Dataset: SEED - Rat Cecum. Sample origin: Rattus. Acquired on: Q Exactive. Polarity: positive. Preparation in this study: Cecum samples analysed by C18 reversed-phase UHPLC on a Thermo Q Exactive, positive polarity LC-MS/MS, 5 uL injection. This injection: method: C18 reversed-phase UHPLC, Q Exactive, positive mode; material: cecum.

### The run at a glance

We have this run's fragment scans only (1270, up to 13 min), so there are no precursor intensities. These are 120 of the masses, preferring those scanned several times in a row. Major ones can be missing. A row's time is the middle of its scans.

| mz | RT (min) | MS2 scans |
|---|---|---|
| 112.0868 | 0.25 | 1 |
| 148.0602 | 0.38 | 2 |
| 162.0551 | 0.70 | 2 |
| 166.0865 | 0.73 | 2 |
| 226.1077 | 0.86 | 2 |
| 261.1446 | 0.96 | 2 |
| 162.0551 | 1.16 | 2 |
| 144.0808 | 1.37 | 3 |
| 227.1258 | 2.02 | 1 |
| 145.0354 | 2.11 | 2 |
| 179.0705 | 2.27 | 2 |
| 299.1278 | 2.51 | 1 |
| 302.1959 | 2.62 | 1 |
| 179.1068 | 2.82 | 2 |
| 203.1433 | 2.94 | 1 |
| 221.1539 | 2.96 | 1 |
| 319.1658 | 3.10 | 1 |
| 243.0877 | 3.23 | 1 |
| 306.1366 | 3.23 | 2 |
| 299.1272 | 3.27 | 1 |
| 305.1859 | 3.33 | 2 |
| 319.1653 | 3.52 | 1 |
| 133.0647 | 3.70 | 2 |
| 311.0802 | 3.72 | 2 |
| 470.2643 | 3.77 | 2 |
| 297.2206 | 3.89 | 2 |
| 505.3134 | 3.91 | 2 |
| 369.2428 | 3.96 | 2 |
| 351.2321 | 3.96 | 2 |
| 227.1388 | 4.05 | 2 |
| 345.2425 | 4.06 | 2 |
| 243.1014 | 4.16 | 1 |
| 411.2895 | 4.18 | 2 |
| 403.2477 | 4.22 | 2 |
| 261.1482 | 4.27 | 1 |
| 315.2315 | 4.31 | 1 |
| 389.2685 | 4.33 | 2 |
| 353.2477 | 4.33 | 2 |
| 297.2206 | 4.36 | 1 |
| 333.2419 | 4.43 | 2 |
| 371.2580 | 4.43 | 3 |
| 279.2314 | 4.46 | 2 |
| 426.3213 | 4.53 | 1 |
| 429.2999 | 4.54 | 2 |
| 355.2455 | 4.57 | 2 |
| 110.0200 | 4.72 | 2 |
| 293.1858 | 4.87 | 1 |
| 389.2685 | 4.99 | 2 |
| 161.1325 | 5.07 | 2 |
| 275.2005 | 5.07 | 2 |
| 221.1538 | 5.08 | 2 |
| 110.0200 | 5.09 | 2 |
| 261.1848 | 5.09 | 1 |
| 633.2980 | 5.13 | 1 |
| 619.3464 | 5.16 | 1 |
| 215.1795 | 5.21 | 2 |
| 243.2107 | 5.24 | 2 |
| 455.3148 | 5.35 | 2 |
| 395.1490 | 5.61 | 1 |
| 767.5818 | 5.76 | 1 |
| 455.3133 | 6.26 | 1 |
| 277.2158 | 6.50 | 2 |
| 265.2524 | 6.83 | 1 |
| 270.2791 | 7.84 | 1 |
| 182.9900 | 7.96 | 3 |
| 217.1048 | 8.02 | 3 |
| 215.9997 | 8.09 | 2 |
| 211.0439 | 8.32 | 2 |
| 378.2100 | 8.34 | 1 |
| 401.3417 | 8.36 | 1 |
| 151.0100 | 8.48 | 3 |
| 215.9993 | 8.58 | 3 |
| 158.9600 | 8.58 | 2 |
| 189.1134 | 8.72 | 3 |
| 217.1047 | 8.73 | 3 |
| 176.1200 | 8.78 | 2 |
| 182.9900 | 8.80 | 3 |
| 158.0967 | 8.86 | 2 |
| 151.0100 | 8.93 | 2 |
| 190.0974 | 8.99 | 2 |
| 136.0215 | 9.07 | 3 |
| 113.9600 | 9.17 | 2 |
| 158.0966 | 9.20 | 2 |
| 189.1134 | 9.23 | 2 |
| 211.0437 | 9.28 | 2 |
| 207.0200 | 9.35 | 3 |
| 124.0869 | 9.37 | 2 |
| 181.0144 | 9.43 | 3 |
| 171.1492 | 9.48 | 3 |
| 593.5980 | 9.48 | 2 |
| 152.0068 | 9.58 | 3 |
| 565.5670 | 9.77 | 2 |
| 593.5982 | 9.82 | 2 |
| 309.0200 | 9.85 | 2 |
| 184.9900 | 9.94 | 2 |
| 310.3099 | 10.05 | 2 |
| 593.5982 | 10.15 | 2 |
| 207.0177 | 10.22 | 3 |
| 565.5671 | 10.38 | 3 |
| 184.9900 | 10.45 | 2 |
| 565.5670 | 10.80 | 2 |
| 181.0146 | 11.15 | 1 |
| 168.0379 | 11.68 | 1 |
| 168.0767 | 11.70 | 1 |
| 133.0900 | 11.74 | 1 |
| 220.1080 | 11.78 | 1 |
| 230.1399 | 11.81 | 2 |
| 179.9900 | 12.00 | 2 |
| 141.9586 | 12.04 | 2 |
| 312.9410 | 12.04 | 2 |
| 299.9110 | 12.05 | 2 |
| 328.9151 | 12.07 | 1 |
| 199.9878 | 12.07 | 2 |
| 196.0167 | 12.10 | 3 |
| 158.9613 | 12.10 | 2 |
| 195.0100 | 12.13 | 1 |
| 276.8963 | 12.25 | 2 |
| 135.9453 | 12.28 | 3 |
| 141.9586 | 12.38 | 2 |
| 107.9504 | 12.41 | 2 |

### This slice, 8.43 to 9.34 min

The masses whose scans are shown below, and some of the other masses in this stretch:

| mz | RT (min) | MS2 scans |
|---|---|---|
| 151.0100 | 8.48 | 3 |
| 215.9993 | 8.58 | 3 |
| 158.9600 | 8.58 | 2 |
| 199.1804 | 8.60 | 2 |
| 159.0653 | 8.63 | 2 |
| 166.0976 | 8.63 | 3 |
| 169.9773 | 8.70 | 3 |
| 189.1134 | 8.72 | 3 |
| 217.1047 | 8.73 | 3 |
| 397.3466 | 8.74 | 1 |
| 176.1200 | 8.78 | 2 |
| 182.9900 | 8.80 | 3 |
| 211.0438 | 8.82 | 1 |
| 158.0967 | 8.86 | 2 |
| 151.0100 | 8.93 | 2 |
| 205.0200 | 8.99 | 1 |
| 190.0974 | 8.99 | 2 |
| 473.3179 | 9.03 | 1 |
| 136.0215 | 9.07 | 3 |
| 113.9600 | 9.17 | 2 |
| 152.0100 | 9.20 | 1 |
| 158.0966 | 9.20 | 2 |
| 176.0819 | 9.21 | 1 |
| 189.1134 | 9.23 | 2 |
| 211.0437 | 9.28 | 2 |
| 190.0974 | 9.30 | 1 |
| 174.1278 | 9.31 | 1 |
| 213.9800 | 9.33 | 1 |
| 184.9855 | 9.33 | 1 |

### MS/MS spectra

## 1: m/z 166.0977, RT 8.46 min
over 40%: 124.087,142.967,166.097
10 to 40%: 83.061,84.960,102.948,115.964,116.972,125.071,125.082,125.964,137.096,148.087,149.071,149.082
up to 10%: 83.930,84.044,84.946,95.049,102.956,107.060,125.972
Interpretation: Assigned ions: 148.087 C8H10N3+, 125.071 C6H9N2O+, 124.087 C6H10N3+, 83.061 C4H7N2+. Likely formula C8H11N3O ([M+H]+, ion C8H12N3O+).

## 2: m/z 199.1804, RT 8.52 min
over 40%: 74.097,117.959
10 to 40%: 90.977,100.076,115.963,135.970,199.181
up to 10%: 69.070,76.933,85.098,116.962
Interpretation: Fragment formulas: 100.076 C5H10NO+, 74.097 C4H12N+. Likely formula C11H22N2O ([M+H]+, ion C11H23N2O+).

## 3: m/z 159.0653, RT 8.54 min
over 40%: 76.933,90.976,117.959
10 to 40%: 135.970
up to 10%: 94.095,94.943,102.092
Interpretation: Likely inorganic or metal-containing ion. Estimated probability 0.80.

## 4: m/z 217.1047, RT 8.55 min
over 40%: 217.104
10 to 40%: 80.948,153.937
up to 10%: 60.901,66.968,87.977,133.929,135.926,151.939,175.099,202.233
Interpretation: Likely inorganic or metal-containing ion. Estimated probability 0.80.

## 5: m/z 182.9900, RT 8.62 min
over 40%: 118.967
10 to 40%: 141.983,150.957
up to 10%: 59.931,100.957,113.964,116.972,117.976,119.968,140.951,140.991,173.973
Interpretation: Likely inorganic or metal-containing ion. Estimated probability 0.80.

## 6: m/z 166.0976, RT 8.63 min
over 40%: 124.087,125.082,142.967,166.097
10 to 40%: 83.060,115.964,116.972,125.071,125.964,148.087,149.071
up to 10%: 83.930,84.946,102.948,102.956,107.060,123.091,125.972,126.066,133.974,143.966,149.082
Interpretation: Assigned product ions: 148.087 C8H10N3+, 124.087 C6H10N3+. Likely formula C8H11N3O ([M+H]+, ion C8H12N3O+). Estimated probability 0.81.

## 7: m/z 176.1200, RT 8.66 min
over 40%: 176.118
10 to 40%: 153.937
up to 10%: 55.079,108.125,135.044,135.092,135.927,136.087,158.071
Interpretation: Fragments with one fitting formula: 136.087 C7H10N3+, 135.092 C8H11N2+.

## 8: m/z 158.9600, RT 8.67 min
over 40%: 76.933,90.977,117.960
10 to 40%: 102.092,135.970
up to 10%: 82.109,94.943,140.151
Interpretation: Likely inorganic or metal-containing ion. Estimated probability 0.80.

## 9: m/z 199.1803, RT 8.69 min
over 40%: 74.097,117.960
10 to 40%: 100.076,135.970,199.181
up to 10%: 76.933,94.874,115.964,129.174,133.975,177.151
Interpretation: Peaks explained: 100.076 C5H10NO+, 74.097 C4H12N+. Likely formula C11H22N2O ([M+H]+, ion C11H23N2O+). Estimated probability 0.76.
Possible structures for C11H22N2O [M+H]+ (probability):
- 3-cyclohexyl-1,1-diethylurea, CCN(CC)C(=O)NC1CCCCC1: 0.49
- other: 0.51

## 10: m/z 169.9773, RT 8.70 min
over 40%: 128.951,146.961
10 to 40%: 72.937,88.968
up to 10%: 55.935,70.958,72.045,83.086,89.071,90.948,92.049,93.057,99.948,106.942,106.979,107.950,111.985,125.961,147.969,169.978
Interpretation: Likely inorganic or metal-containing ion. Estimated probability 0.80.

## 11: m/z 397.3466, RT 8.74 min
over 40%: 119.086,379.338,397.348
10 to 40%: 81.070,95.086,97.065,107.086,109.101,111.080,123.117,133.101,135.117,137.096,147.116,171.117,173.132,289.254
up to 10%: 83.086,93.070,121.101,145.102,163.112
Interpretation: Fragment formulas: 171.117 C13H15+, 137.096 C9H13O+, 119.086 C9H11+, 111.080 C7H11O+, 109.101 C8H13+, 95.086 C7H11+. Composition C28H45O+; not identified further. Estimated probability 1.00. Likely class: Steroids and steroid derivatives.

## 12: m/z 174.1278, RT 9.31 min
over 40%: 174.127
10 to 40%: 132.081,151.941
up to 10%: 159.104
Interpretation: Likely formula C12H15N ([M+H]+, ion C12H16N+). Estimated probability 0.96.
Possible structures for C12H17NO [M+H-H2O]+ (probability):
- Pentedrone, CCCC(NC)C(=O)c1ccccc1: 0.10
- other: 0.90

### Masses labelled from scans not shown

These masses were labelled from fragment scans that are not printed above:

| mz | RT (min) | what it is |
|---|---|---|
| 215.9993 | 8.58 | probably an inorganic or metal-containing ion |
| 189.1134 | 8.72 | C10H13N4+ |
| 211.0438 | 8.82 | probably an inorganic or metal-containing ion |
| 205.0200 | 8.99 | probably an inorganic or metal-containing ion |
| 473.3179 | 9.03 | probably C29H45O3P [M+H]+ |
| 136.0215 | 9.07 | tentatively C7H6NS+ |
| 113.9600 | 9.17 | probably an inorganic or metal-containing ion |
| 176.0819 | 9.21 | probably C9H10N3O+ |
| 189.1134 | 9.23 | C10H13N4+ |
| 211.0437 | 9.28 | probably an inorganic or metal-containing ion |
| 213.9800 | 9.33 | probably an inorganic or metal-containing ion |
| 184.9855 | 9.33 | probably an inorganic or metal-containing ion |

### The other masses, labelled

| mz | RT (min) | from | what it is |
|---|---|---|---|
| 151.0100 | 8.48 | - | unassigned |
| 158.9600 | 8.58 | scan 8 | probably an inorganic or metal-containing ion |
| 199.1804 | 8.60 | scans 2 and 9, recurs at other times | probably C11H22N2O [M+H]+ (perhaps background, or a peak's tail) |
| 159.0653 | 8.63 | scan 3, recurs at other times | probably an inorganic or metal-containing ion (perhaps background, or a peak's tail) |
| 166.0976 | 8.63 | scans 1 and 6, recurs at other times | probably C8H11N3O [M+H]+ (perhaps background, or a peak's tail) |
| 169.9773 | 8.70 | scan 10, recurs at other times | probably an inorganic or metal-containing ion (perhaps background, or a peak's tail) |
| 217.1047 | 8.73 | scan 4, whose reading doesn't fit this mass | unassigned |
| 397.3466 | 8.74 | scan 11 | C28H45O+ |
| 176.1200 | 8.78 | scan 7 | unassigned |
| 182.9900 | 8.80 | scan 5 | probably an inorganic or metal-containing ion |
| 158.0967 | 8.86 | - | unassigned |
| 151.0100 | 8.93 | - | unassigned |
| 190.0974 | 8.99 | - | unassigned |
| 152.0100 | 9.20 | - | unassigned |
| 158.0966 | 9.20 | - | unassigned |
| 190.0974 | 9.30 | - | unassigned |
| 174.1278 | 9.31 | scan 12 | probably C12H15N [M+H]+ |